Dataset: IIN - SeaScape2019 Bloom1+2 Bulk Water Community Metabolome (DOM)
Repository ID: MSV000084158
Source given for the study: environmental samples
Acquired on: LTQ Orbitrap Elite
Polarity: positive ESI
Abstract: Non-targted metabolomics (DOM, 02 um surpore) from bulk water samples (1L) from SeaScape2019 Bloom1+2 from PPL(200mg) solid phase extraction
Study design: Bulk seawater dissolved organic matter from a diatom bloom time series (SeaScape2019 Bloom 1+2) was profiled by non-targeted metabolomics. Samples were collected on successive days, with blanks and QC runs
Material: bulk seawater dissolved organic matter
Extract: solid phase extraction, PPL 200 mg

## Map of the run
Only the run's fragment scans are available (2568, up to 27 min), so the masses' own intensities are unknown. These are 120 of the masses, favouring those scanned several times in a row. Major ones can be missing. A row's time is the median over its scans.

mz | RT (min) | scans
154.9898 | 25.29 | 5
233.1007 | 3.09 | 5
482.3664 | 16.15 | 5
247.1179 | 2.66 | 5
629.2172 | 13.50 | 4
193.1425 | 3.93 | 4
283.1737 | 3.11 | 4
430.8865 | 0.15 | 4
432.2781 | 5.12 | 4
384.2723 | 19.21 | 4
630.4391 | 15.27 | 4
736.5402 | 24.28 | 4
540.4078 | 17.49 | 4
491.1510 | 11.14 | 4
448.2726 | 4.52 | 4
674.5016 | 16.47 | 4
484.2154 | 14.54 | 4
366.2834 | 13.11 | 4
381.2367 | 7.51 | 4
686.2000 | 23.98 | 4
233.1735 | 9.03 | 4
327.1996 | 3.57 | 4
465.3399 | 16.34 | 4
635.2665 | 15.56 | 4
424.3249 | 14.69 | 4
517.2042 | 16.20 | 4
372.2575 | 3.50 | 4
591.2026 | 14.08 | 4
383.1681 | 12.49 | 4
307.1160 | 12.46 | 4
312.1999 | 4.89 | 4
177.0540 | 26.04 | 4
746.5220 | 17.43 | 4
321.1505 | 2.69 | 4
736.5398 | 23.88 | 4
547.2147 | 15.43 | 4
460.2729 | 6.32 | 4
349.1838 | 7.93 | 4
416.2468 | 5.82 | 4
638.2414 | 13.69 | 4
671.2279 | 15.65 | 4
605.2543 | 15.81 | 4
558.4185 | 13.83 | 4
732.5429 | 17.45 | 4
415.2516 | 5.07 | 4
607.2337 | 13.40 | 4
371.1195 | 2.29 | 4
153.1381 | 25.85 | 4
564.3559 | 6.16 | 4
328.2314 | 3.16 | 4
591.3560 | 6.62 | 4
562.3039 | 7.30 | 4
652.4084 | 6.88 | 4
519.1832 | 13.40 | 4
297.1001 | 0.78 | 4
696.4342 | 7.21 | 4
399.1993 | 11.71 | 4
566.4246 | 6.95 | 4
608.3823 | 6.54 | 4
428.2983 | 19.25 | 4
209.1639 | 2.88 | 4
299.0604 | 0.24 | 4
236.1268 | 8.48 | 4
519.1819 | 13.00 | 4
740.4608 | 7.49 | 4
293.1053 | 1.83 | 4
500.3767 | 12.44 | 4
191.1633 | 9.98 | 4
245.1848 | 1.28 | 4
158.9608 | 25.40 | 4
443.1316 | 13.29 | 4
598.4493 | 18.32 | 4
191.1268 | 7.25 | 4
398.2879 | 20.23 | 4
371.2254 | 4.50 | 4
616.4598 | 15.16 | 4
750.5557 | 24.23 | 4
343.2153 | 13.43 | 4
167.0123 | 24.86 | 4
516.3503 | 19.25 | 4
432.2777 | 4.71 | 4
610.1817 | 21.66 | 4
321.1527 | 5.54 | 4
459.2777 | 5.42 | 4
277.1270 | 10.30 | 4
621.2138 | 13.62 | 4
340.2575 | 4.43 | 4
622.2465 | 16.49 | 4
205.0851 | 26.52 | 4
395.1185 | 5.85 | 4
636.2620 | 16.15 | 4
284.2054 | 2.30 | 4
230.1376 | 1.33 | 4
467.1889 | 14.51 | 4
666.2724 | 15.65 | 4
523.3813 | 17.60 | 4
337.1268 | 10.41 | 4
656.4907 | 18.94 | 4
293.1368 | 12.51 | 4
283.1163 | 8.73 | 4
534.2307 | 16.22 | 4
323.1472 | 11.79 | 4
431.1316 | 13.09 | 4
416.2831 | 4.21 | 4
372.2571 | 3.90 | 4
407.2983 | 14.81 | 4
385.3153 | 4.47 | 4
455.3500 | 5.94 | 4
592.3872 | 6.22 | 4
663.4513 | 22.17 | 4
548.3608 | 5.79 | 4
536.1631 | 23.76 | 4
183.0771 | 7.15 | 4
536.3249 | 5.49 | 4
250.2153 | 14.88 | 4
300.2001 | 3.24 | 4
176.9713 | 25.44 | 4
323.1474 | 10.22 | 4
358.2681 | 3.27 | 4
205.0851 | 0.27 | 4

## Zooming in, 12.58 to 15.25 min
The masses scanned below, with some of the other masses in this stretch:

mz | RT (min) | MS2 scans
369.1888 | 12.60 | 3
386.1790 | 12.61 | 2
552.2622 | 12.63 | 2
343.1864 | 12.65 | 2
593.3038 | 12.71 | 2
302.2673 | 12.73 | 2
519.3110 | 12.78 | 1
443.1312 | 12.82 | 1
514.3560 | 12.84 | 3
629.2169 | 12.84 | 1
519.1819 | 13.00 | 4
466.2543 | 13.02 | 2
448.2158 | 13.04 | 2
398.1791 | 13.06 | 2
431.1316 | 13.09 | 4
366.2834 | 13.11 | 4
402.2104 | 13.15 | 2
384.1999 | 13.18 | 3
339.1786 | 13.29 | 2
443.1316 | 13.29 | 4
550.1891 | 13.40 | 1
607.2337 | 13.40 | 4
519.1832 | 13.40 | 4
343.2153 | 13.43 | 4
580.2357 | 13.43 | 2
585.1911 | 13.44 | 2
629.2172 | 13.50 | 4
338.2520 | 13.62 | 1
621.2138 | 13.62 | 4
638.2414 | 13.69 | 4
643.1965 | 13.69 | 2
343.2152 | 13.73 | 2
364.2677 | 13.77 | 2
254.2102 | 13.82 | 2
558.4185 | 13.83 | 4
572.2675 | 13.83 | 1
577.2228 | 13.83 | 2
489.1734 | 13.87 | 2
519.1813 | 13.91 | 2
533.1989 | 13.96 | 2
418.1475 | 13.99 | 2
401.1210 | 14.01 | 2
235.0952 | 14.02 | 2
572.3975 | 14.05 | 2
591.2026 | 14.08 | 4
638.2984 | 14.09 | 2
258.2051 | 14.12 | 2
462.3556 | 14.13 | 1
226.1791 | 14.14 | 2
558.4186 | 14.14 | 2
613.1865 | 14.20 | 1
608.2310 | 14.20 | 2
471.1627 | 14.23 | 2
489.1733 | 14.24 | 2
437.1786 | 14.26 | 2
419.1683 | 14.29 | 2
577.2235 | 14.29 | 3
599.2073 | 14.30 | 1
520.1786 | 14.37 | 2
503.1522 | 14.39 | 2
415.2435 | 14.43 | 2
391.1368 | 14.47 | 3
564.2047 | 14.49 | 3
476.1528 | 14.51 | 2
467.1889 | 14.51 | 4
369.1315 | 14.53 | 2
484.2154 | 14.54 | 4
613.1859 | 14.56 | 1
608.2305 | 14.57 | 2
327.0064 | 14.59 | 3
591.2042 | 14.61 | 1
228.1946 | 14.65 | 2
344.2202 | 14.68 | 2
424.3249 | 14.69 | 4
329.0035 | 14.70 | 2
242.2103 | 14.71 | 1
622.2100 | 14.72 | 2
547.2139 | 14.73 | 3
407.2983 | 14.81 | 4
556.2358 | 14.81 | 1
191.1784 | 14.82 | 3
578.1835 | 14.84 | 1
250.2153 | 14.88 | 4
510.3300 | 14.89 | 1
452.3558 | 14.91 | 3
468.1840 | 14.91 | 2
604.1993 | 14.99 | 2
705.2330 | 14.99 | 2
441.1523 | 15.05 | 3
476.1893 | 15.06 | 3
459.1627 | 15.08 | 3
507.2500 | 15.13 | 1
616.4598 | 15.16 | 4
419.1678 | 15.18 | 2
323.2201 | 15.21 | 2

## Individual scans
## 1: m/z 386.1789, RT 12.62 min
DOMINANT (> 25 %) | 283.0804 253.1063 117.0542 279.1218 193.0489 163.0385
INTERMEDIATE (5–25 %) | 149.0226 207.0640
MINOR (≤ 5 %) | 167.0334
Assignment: Likely formula C18H24O8 ([M+NH4]+, ion C18H28NO8+).
Peak assignments:
  117.0542 C5H9O3+
  149.0226 C8H5O3+
  163.0385 C9H7O3+
  167.0334 C8H7O4+
  193.0489 C10H9O4+
  207.0640 C11H11O4+
  253.1063 C13H17O5+
  279.1218 C15H19O5+
  283.0804 C13H15O7+

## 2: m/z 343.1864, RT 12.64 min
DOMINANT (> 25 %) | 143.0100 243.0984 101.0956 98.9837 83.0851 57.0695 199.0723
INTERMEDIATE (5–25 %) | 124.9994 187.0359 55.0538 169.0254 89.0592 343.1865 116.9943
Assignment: Likely formula C14H31O7P ([M+H]+, ion C14H32O7P+). Likely class: Organic phosphoric acids and derivatives.
Peak assignments:
  55.0538 C4H7+
  57.0695 C4H9+
  83.0851 C6H11+
  89.0592 C4H9O2+
  98.9837 H4O4P+
  101.0956 C6H13O+
  124.9994 C2H6O4P+
  143.0100 C2H8O5P+
  169.0254 C4H10O5P+
  187.0359 C4H12O6P+
  199.0723 C6H16O5P+
  243.0984 C8H20O6P+
  343.1865 precursor

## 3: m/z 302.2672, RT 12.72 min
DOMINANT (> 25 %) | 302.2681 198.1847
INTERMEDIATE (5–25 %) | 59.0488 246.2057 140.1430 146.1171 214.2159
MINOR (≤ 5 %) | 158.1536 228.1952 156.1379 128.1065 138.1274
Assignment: Ion formula C17H36NO3+; adduct and structure open.
Peak assignments:
  59.0488 C3H7O+
  128.1065 C7H14NO+
  140.1430 C9H18N+
  146.1171 C7H16NO2+
  156.1379 C9H18NO+
  158.1536 C9H20NO+
  198.1847 C12H24NO+
  214.2159 C13H28NO+ loss of C4H8O2
  228.1952 C13H26NO2+ loss of C4H10O
  246.2057 C13H28NO3+ loss of C4H8
  302.2681 precursor

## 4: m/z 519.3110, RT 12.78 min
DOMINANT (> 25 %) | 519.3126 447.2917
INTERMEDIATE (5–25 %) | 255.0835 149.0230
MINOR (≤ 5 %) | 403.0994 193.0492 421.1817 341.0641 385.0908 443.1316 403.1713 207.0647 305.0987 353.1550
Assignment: [M+Na]+ of C24H48O10; best candidate, uncertain: CCCCCCCOCCOCCOCCOCCOCCOCCOCCOCCC(=O)O.
Candidates for C24H48O10 [M+Na]+, with the chance of each:
  CCCCCCCOCCOCCOCCOCCOCCOCCOCCOCCC(=O)O (52%)
  CC(O)COC(C)COC(C)COC(C)COC(C)COC(C)COC(C)COCCC(=O)O (6%)
  none of these (42%)
Peak assignments:
  149.0230 C8H5O3+
  193.0492 C10H9O4+
  207.0647 C11H11O4+
  447.2917 C21H44NaO8+ loss of C3H4O2
  519.3126 precursor

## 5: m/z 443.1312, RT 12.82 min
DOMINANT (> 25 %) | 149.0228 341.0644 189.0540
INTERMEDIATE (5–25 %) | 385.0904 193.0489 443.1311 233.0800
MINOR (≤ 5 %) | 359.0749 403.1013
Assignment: Best ion formula, uncertain: C23H23O9+.
Peak assignments:
  149.0228 C8H5O3+
  189.0540 C11H9O3+
  193.0489 C10H9O4+
  233.0800 C13H13O4+
  341.0644 C18H13O7+
  385.0904 C20H17O8+ loss of C3H6O
  443.1311 precursor

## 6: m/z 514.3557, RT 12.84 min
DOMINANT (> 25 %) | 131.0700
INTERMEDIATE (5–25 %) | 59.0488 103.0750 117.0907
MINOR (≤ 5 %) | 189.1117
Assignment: Comes out with scan 4, and the two masses fit one molecule, C24H48O10, as [M+Na]+ there and [M+NH4]+ here. The ion is then C24H52NO10+.
Candidates for C24H48O10 [M+NH4]+, with the chance of each:
  CC(O)COC(C)COC(C)COC(C)COC(C)COC(C)COC(C)COC(C)C(=O)O (in silico) (16%)
  CC(O)COC(C)COC(C)COC(C)C(=O)OC(C)COC(C)COC(C)COC(C)CO (8%)
  CC(O)COC(C)COC(C)COC(C)COC(C)COC(C)COC(C)COCCC(=O)O (4%)
  none of these (72%)
Peak assignments:
  59.0488 C3H7O+
  103.0750 C5H11O2+
  117.0907 C6H13O2+
  131.0700 C6H11O3+

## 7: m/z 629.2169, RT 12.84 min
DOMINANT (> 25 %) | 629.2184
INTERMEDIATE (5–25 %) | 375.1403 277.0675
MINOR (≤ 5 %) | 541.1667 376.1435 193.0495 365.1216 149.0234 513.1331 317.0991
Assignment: Likely formula C30H38O13 ([M+Na]+, ion C30H38NaO13+).
Peak assignments:
  149.0234 C8H5O3+
  193.0495 C10H9O4+
  277.0675 C12H14NaO6+
  317.0991 C15H18NaO6+
  365.1216 C18H21O8+
  375.1403 C18H24NaO7+
  629.2184 precursor

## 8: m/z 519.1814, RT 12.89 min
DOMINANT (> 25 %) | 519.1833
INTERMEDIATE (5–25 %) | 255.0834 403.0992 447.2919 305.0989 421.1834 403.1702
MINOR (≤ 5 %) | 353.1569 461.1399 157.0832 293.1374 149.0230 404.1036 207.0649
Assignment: Likely formula C24H32O11 ([M+Na]+, ion C24H32NaO11+). Likely class: Carboxylic acids and derivatives.
Peak assignments:
  149.0230 C8H5O3+
  157.0832 C6H14NaO3+
  207.0649 C11H11O4+
  255.0834 C10H16NaO6+
  293.1374 C16H21O5+
  305.0989 C14H18NaO6+
  353.1569 C16H26NaO7+
  403.0992 C18H20NaO9+
  403.1702 C20H28NaO7+
  461.1399 C21H26NaO10+ loss of C3H6O
  519.1833 precursor

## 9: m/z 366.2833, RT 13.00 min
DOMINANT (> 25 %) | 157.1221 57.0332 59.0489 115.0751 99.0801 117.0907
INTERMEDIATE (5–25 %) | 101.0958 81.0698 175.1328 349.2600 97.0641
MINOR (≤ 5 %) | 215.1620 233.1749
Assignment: Likely formula C18H36O6 ([M+NH4]+, ion C18H40NO6+).
Candidates for C18H36O6 [M+NH4]+, with the chance of each:
  C=CCOCC(C)OCC(C)OCC(C)OCC(C)OCC(C)O (38%)
  C=CCOC(C)COC(C)COC(C)COC(C)COC(C)CO (17%)
  CC1COC(C)COC(C)COC(C)COC(C)COC(C)CO1 (16%)
  none of these (29%)
Peak assignments:
  57.0332 C3H5O+
  59.0489 C3H7O+
  81.0698 C6H9+
  97.0641 C6H9O+
  99.0801 C6H11O+
  101.0958 C6H13O+
  115.0751 C6H11O2+
  117.0907 C6H13O2+
  157.1221 C9H17O2+
  175.1328 C9H19O3+

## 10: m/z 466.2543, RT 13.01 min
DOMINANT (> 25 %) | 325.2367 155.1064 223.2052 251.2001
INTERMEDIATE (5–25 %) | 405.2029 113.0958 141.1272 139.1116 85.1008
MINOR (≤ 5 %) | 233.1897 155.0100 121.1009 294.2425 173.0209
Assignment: Ion formula C21H41NO8P+; adduct and structure open. Likely class: Glycerophospholipids.
Peak assignments:
  85.1008 C6H13+
  113.0958 C7H13O+
  121.1009 C9H13+
  139.1116 C9H15O+
  141.1272 C9H17O+
  155.0100 C3H8O5P+
  155.1064 C9H15O2+
  223.2052 C15H27O+
  233.1897 C16H25O+
  251.2001 C16H27O2+
  294.2425 C18H32NO2+
  325.2367 C19H33O4+
  405.2029 C19H34O7P+ loss of C2H7NO

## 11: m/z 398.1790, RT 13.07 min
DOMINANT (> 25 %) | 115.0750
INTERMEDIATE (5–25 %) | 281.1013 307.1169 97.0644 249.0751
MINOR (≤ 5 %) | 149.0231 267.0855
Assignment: Likely formula C19H24O8 ([M+NH4]+, ion C19H28NO8+).
Peak assignments:
  97.0644 C6H9O+
  115.0750 C6H11O2+
  249.0751 C13H13O5+
  281.1013 C14H17O6+
  307.1169 C16H19O6+ loss of C3H9NO2

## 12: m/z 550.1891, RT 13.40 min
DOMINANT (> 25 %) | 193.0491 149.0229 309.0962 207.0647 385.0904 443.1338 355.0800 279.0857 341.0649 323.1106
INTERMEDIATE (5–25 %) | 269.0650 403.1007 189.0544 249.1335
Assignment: Ion formula C26H32NO12+; adduct and structure open.
Peak assignments:
  149.0229 C8H5O3+
  189.0544 C11H9O3+
  193.0491 C10H9O4+
  207.0647 C11H11O4+
  269.0650 C12H13O7+
  279.0857 C14H15O6+
  309.0962 C15H17O7+
  323.1106 C16H19O7+
  341.0649 C18H13O7+
  355.0800 C19H15O7+
  385.0904 C20H17O8+
  403.1007 C20H19O9+
  443.1338 C23H23O9+

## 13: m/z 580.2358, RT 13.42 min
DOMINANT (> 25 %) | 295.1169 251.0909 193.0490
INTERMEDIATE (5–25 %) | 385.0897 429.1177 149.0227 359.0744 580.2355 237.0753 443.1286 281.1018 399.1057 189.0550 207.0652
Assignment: Likely formula C28H34O12 ([M+NH4]+, ion C28H38NO12+).
Peak assignments:
  149.0227 C8H5O3+
  189.0550 C11H9O3+
  193.0490 C10H9O4+
  207.0652 C11H11O4+
  237.0753 C12H13O5+
  251.0909 C13H15O5+
  281.1018 C14H17O6+
  295.1169 C15H19O6+
  359.0744 C18H15O8+
  580.2355 precursor

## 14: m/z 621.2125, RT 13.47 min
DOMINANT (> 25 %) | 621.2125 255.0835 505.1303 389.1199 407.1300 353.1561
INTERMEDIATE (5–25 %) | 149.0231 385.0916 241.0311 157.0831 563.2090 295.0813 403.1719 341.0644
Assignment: Likely formula C28H38O14 ([M+Na]+, ion C28H38NaO14+). Likely class: Carboxylic acids and derivatives.
Peak assignments:
  149.0231 C8H5O3+
  157.0831 C6H14NaO3+
  241.0311 C8H10NaO7+
  255.0835 C10H16NaO6+
  295.0813 C14H15O7+
  341.0644 C18H13O7+
  353.1561 C16H26NaO7+
  389.1199 C18H22NaO8+
  403.1719 C20H28NaO7+
  407.1300 C18H24NaO9+
  505.1303 C22H26NaO12+
  621.2125 precursor

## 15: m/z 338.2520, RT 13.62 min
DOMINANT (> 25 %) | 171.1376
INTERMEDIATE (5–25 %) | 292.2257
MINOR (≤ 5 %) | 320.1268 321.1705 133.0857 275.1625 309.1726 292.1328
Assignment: Likely formula C16H32O6 ([M+NH4]+, ion C16H36NO6+). Likely class: Fatty Acyls.
Candidates for C16H32O6 [M+NH4]+, with the chance of each:
  2-[2-[2-(2-hydroxyethoxy)ethoxy]ethoxy]ethyl octanoate, CCCCCCCC(=O)OCCOCCOCCOCCO (15%)
  none of these (85%)
Peak assignments:
  171.1376 C10H19O2+

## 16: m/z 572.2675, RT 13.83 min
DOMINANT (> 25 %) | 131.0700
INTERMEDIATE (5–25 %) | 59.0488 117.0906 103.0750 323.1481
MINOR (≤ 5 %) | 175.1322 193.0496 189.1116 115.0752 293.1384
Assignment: Likely formula C27H38O12 ([M+NH4]+, ion C27H42NO12+).
Peak assignments:
  59.0488 C3H7O+
  103.0750 C5H11O2+
  115.0752 C6H11O2+
  117.0906 C6H13O2+
  131.0700 C6H11O3+
  175.1322 C9H19O3+
  189.1116 C9H17O4+
  193.0496 C10H9O4+
  323.1481 C17H23O6+

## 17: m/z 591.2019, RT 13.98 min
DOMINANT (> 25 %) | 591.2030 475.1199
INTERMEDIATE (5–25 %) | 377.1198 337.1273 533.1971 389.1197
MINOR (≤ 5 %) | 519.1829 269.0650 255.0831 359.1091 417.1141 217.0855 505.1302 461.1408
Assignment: Likely formula C27H36O13 ([M+Na]+, ion C27H36NaO13+).
Peak assignments:
  217.0855 C13H13O3+
  255.0831 C10H16NaO6+
  269.0650 C12H13O7+
  337.1273 C17H21O7+
  359.1091 C17H20NaO7+
  377.1198 C17H22NaO8+
  389.1197 C18H22NaO8+
  417.1141 C19H22NaO9+
  461.1408 C21H26NaO10+
  475.1199 C21H24NaO11+
  505.1302 C22H26NaO12+ loss of C5H10O
  533.1971 C25H34NaO11+ loss of C2H2O2
  591.2030 precursor

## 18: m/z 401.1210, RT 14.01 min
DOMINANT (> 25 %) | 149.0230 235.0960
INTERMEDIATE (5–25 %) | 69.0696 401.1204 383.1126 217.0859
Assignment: Ion formula C21H21O8+; adduct and structure open.
Peak assignments:
  69.0696 C5H9+
  149.0230 C8H5O3+
  217.0859 C13H13O3+
  235.0960 C13H15O4+
  383.1126 C21H19O7+ loss of H2O
  401.1204 precursor

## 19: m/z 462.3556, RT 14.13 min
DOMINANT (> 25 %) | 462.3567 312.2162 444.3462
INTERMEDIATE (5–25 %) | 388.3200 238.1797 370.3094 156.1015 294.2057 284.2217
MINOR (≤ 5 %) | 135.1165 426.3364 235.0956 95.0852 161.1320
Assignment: Ion formula C28H48NO4+; adduct and structure open.
Peak assignments:
  95.0852 C7H11+
  135.1165 C10H15+
  156.1015 C8H14NO2+
  161.1320 C12H17+
  235.0956 C13H15O4+
  238.1797 C14H24NO2+
  284.2217 C16H30NO3+
  294.2057 C17H28NO3+
  312.2162 C17H30NO4+
  370.3094 C25H40NO+ loss of C3H8O3
  388.3200 C25H42NO2+ loss of C3H6O2
  426.3364 C28H44NO2+ loss of 2 H2O
  444.3462 C28H46NO3+ loss of H2O
  462.3567 precursor

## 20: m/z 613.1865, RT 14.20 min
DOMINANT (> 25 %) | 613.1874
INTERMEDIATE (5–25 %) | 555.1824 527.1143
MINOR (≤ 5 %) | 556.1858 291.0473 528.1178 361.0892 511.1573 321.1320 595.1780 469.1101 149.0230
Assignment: Likely formula C29H34O13 ([M+Na]+, ion C29H34NaO13+).
Peak assignments:
  149.0230 C8H5O3+
  291.0473 C12H12NaO7+
  321.1320 C17H21O6+
  361.0892 C16H18NaO8+
  527.1143 C24H24NaO12+ loss of C5H10O
  595.1780 C29H32NaO12+ loss of H2O
  613.1874 precursor

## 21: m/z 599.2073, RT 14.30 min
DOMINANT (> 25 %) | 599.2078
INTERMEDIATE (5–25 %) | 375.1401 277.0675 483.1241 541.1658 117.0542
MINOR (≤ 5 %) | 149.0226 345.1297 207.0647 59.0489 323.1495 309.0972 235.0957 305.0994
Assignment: Likely formula C29H36O12 ([M+Na]+, ion C29H36NaO12+).
Peak assignments:
  59.0489 C3H7O+
  117.0542 C5H9O3+
  149.0226 C8H5O3+
  207.0647 C11H11O4+
  235.0957 C13H15O4+
  277.0675 C12H14NaO6+
  305.0994 C14H18NaO6+
  345.1297 C17H22NaO6+
  375.1401 C18H24NaO7+
  483.1241 C23H24NaO10+
  541.1658 C26H30NaO11+ loss of C3H6O
  599.2078 precursor

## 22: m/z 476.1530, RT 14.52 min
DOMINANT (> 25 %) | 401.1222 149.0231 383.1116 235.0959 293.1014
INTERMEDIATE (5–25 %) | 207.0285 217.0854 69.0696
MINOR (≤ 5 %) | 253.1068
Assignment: Likely formula C23H22O10 ([M+NH4]+, ion C23H26NO10+).
Peak assignments:
  69.0696 C5H9+
  149.0231 C8H5O3+
  207.0285 C10H7O5+
  217.0854 C13H13O3+
  235.0959 C13H15O4+
  253.1068 C13H17O5+
  293.1014 C15H17O6+
  383.1116 C21H19O7+ loss of C2H7NO3
  401.1222 C21H21O8+ loss of C2H5NO2

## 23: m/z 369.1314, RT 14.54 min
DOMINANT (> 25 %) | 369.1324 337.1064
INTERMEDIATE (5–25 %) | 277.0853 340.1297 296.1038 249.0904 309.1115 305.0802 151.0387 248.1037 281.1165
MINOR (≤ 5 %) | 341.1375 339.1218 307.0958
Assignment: Likely formula C21H20O6 ([M+H]+, ion C21H21O6+).
Peak assignments:
  151.0387 C8H7O3+
  248.1037 C14H16O4+•
  249.0904 C17H13O2+
  277.0853 C18H13O3+ loss of C3H8O3
  281.1165 C18H17O3+ loss of C3H4O3
  296.1038 C18H16O4+•
  305.0802 C19H13O4+
  307.0958 C19H15O4+ loss of C2H6O2
  309.1115 C19H17O4+ loss of C2H4O2
  337.1064 C20H17O5+ loss of CH4O
  339.1218 C20H19O5+ loss of CH2O
  340.1297 C20H20O5+•
  341.1375 C20H21O5+ loss of CO
  369.1324 precursor

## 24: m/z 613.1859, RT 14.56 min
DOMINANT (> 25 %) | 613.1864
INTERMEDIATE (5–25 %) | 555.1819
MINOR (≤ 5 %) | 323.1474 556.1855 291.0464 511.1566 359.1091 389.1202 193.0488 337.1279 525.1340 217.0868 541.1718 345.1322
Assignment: Likely formula C29H34O13 ([M+Na]+, ion C29H34NaO13+).
Peak assignments:
  193.0488 C10H9O4+
  291.0464 C12H12NaO7+
  323.1474 C17H23O6+
  337.1279 C17H21O7+
  345.1322 C19H21O6+
  359.1091 C17H20NaO7+
  389.1202 C18H22NaO8+
  525.1340 C25H26NaO11+ loss of C4H8O2
  555.1819 C27H32NaO11+ loss of C2H2O2
  613.1864 precursor

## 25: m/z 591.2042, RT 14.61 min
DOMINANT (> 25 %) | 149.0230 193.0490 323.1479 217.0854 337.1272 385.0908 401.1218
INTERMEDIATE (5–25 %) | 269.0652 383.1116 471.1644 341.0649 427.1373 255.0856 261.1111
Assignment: Appears at about the same time as scan 24, and together they fit one molecule, C29H34O13, as [M+Na]+ there and [M+H]+ here. The ion is then C29H35O13+.
Peak assignments:
  149.0230 C8H5O3+
  193.0490 C10H9O4+
  217.0854 C13H13O3+
  255.0856 C12H15O6+
  261.1111 C15H17O4+
  269.0652 C12H13O7+
  323.1479 C17H23O6+
  337.1272 C17H21O7+
  341.0649 C18H13O7+
  383.1116 C21H19O7+
  385.0908 C20H17O8+
  401.1218 C21H21O8+
  427.1373 C23H23O8+
  471.1644 C25H27O9+

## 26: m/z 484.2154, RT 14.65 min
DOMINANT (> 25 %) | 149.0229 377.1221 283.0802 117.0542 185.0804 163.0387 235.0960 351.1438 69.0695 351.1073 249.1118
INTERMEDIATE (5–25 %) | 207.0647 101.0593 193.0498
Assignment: Likely formula C23H30O10 ([M+NH4]+, ion C23H34NO10+).
Peak assignments:
  69.0695 C5H9+
  101.0593 C5H9O2+
  117.0542 C5H9O3+
  149.0229 C8H5O3+
  163.0387 C9H7O3+
  185.0804 C9H13O4+
  193.0498 C10H9O4+
  207.0647 C11H11O4+
  235.0960 C13H15O4+
  249.1118 C14H17O4+
  283.0802 C13H15O7+
  351.1073 C17H19O8+
  351.1438 C18H23O7+

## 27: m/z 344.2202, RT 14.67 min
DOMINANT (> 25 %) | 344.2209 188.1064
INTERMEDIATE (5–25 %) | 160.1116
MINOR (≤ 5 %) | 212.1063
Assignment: Likely formula C21H29NO3 ([M+H]+, ion C21H30NO3+).
Peak assignments:
  160.1116 C11H14N+
  188.1064 C12H14NO+
  212.1063 C14H14NO+
  344.2209 precursor

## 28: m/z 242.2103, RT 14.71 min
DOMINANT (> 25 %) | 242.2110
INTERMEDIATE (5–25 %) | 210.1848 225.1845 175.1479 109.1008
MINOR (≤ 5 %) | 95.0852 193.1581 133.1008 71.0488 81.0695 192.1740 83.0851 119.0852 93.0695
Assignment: Ion formula C14H28NO2+; adduct and structure open.
Peak assignments:
  71.0488 C4H7O+
  81.0695 C6H9+
  83.0851 C6H11+
  93.0695 C7H9+
  95.0852 C7H11+
  109.1008 C8H13+
  119.0852 C9H11+
  133.1008 C10H13+
  175.1479 C13H19+
  192.1740 C13H22N+
  193.1581 C13H21O+
  210.1848 C13H24NO+ loss of CH4O
  225.1845 C14H25O2+ loss of NH3
  242.2110 precursor

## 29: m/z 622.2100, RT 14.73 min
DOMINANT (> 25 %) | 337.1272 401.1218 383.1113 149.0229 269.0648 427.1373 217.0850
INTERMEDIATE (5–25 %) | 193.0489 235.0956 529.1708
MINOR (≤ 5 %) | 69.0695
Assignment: Likely formula C29H32O14 ([M+NH4]+, ion C29H36NO14+).
Peak assignments:
  69.0695 C5H9+
  149.0229 C8H5O3+
  193.0489 C10H9O4+
  217.0850 C13H13O3+
  235.0956 C13H15O4+
  269.0648 C12H13O7+
  337.1272 C17H21O7+
  383.1113 C21H19O7+
  401.1218 C21H21O8+
  427.1373 C23H23O8+
  529.1708 C27H29O11+ loss of C2H7NO3

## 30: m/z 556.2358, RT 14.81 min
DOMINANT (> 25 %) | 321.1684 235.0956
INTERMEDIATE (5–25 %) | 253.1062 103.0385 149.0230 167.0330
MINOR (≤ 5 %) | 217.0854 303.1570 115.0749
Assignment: Best ion formula, uncertain: C26H38NO12+.
Peak assignments:
  103.0385 C4H7O3+
  149.0230 C8H5O3+
  167.0330 C8H7O4+
  217.0854 C13H13O3+
  235.0956 C13H15O4+
  253.1062 C13H17O5+
  321.1684 C18H25O5+

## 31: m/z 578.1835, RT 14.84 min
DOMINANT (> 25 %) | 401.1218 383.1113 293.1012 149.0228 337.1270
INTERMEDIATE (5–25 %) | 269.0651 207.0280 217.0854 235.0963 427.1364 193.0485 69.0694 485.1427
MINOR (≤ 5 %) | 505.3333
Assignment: Likely formula C27H28O13 ([M+NH4]+, ion C27H32NO13+).
Peak assignments:
  69.0694 C5H9+
  149.0228 C8H5O3+
  193.0485 C10H9O4+
  207.0280 C10H7O5+
  217.0854 C13H13O3+
  235.0963 C13H15O4+
  269.0651 C12H13O7+
  293.1012 C15H17O6+
  337.1270 C17H21O7+
  383.1113 C21H19O7+
  401.1218 C21H21O8+
  427.1364 C23H23O8+
  485.1427 C25H25O10+ loss of C2H7NO3

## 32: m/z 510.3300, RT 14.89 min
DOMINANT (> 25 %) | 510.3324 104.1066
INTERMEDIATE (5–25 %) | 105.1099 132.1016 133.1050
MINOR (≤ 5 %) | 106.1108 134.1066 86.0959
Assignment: Low-mass fragments fit 132.1016 C6H14NO2+, 104.1066 C5H14NO+. Possible markers: 104.1066 (choline). Formula candidates: C30H44N3O4+, score 0.09.

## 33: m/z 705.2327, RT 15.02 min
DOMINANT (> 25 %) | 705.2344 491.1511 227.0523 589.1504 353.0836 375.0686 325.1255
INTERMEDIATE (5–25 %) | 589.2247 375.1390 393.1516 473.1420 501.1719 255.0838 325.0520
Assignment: Likely formula C32H42O16 ([M+Na]+, ion C32H42NaO16+).
Peak assignments:
  227.0523 C8H12NaO6+
  255.0838 C10H16NaO6+
  325.0520 C12H14NaO9+
  325.1255 C14H22NaO7+
  353.0836 C14H18NaO9+
  375.1390 C18H24NaO7+
  393.1516 C18H26NaO8+
  491.1511 C22H28NaO11+
  501.1719 C24H30NaO10+
  589.1504 C26H30NaO14+
  705.2344 precursor

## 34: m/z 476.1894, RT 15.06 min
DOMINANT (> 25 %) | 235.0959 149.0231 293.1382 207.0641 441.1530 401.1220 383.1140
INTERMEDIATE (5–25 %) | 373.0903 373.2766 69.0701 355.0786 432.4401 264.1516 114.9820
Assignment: Likely formula C24H26O9 ([M+NH4]+, ion C24H30NO9+).
Peak assignments:
  69.0701 C5H9+
  149.0231 C8H5O3+
  207.0641 C11H11O4+
  235.0959 C13H15O4+
  293.1382 C16H21O5+
  373.0903 C19H17O8+
  401.1220 C21H21O8+ loss of C3H9NO
  441.1530 C24H25O8+ loss of H2O + NH3

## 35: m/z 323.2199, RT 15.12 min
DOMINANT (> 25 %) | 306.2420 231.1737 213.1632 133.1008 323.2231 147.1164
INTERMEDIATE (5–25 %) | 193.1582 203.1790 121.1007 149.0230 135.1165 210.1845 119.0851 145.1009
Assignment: Ion formula C19H31O4+; adduct and structure open.
Peak assignments:
  119.0851 C9H11+
  121.1007 C9H13+
  133.1008 C10H13+
  135.1165 C10H15+
  145.1009 C11H13+
  147.1164 C11H15+
  149.0230 C8H5O3+
  193.1582 C13H21O+
  203.1790 C15H23+
  213.1632 C16H21+
  231.1737 C16H23O+ loss of C3H8O3
  323.2231 precursor

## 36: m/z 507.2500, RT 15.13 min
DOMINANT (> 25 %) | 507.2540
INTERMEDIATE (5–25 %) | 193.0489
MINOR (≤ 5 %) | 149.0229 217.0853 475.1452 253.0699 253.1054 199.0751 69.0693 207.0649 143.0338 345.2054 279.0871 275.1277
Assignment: Low-mass fragments fit 143.0338 C6H7O4+, 69.0693 C5H9+.

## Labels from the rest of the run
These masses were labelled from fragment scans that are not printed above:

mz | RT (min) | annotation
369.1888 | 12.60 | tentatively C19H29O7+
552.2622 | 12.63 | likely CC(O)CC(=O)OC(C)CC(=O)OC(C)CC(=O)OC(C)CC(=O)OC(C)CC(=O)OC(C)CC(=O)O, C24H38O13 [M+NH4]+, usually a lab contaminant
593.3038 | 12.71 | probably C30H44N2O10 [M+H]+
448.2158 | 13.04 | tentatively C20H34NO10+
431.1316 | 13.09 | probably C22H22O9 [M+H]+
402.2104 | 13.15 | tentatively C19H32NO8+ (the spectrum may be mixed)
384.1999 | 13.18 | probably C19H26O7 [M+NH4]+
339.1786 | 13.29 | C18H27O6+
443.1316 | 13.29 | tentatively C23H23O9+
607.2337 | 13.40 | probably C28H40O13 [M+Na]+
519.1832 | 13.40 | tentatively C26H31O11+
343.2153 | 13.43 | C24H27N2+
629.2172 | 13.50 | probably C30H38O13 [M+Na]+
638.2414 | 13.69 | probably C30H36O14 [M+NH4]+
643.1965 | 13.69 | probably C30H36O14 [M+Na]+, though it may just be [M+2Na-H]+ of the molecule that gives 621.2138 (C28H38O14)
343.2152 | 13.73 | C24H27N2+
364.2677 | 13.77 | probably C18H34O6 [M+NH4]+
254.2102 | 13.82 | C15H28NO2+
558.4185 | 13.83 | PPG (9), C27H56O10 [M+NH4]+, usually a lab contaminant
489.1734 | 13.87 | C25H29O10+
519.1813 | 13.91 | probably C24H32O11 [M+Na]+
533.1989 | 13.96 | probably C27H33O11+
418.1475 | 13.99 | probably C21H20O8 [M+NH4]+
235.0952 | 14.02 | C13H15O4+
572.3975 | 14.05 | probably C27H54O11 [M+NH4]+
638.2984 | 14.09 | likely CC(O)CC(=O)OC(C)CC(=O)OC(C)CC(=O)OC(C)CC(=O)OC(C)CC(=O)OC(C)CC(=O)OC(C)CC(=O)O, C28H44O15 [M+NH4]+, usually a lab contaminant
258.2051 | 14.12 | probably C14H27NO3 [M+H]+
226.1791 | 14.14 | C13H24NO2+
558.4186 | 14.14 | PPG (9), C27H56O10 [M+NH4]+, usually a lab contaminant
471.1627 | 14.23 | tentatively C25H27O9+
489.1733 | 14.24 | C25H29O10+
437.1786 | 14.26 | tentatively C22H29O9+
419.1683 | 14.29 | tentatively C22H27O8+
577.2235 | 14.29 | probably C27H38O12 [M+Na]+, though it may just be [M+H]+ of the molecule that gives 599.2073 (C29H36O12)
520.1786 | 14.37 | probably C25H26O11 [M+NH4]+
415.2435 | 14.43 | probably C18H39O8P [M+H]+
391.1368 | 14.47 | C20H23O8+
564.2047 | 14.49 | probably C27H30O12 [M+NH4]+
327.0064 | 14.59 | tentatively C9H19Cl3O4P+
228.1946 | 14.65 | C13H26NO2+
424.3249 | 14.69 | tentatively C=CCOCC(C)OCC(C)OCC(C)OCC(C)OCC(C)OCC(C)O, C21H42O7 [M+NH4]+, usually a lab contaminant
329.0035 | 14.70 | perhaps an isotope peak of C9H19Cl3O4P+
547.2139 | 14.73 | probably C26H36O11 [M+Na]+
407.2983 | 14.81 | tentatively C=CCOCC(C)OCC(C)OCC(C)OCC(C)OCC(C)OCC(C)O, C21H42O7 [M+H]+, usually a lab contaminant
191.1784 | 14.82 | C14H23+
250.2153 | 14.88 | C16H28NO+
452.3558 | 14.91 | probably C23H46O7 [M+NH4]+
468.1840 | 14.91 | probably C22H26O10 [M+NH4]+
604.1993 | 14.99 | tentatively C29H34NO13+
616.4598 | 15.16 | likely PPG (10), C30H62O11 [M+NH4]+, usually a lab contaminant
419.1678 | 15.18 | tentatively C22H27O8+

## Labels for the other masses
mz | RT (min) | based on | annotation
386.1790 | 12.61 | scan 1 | probably C18H24O8 [M+NH4]+
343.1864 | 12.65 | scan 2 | probably C14H31O7P [M+H]+
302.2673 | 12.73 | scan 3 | C17H36NO3+
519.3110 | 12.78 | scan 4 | tentatively CCCCCCCOCCOCCOCCOCCOCCOCCOCCOCCC(=O)O, C24H48O10 [M+Na]+, usually a lab contaminant
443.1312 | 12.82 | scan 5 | tentatively C23H23O9+
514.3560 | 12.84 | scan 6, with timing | probably [M+NH4]+ of the molecule that gives 519.3110 (tentatively CCCCCCCOCCOCCOCCOCCOCCOCCOCCOCCC(=O)O), usually a lab contaminant
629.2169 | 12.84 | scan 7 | probably C30H38O13 [M+Na]+
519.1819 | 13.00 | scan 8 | probably C24H32O11 [M+Na]+
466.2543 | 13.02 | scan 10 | C21H41NO8P+
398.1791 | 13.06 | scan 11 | probably C19H24O8 [M+NH4]+
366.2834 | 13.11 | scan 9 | probably C18H36O6 [M+NH4]+
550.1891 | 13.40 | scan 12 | C26H32NO12+
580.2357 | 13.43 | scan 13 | probably C28H34O12 [M+NH4]+
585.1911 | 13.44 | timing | probably [M+Na]+ of the molecule that gives 580.2357 (C28H34O12)
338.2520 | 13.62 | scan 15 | probably C16H32O6 [M+NH4]+
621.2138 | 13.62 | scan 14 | probably C28H38O14 [M+Na]+
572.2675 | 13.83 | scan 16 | probably C27H38O12 [M+NH4]+
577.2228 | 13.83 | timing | probably [M+Na]+ of the molecule that gives 572.2675 (C27H38O12)
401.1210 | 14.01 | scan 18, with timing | probably [M+H]+ of the molecule that gives 418.1475 (C21H20O8)
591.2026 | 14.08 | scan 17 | probably C27H36O13 [M+Na]+
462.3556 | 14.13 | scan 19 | C28H48NO4+
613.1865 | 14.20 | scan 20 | probably C29H34O13 [M+Na]+
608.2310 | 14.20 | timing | probably [M+NH4]+ of the molecule that gives 613.1865 (C29H34O13)
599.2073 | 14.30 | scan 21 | probably C29H36O12 [M+Na]+
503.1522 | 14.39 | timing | probably [M+H]+ of the molecule that gives 520.1786 (C25H26O11)
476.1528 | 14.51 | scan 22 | probably C23H22O10 [M+NH4]+
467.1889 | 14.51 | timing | probably [M+H]+ of the molecule that gives 484.2154 (C23H30O10)
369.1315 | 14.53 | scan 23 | probably C21H20O6 [M+H]+
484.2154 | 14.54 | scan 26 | probably C23H30O10 [M+NH4]+
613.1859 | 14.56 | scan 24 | probably C29H34O13 [M+Na]+
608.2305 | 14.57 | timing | probably [M+NH4]+ of the molecule that gives 613.1859 (C29H34O13)
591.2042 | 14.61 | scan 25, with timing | probably [M+H]+ of the molecule that gives 613.1859 (C29H34O13)
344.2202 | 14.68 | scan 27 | probably C21H29NO3 [M+H]+
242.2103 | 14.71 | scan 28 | C14H28NO2+
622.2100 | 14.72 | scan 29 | probably C29H32O14 [M+NH4]+
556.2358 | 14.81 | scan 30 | tentatively C26H38NO12+
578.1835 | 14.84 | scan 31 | probably C27H28O13 [M+NH4]+
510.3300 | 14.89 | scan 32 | unlabelled
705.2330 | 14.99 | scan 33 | probably C32H42O16 [M+Na]+
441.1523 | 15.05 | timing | probably [M+H-H2O]+ of the molecule that gives 476.1893 (C24H26O9)
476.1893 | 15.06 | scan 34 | probably C24H26O9 [M+NH4]+
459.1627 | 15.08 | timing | probably [M+H]+ of the molecule that gives 476.1893 (C24H26O9)
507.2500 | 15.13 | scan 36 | unlabelled
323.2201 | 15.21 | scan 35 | C19H31O4+

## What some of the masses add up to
- At 12.78 min, 2 masses probably come from one molecule, tentatively CCCCCCCOCCOCCOCCOCCOCCOCCOCCOCCC(=O)O (C24H48O10), usually a lab contaminant: 519.3110 [M+Na]+ and 514.3560 [M+NH4]+.
- At 13.43 min, 2 masses probably come from one molecule, C28H34O12: 580.2357 [M+NH4]+ and 585.1911 [M+Na]+.
- At 13.83 min, 2 masses probably come from one molecule, C27H38O12: 572.2675 [M+NH4]+ and 577.2228 [M+Na]+.
- At 13.99 min, 2 masses probably come from one molecule, C21H20O8: 418.1475 [M+NH4]+ and 401.1210 [M+H]+.
- At 14.20 min, 2 masses probably come from one molecule, C29H34O13: 613.1865 [M+Na]+ and 608.2310 [M+NH4]+.
- At 14.37 min, 2 masses probably come from one molecule, C25H26O11: 520.1786 [M+NH4]+ and 503.1522 [M+H]+.
- At 14.54 min, 2 masses probably come from one molecule, C23H30O10: 484.2154 [M+NH4]+ and 467.1889 [M+H]+.
- At 14.56 min, 3 masses probably come from one molecule, C29H34O13: 613.1859 [M+Na]+, 591.2042 [M+H]+ and 608.2305 [M+NH4]+.
- At 15.06 min, 3 masses probably come from one molecule, C24H26O9: 476.1893 [M+NH4]+, 459.1627 [M+H]+ and 441.1523 [M+H-H2O]+.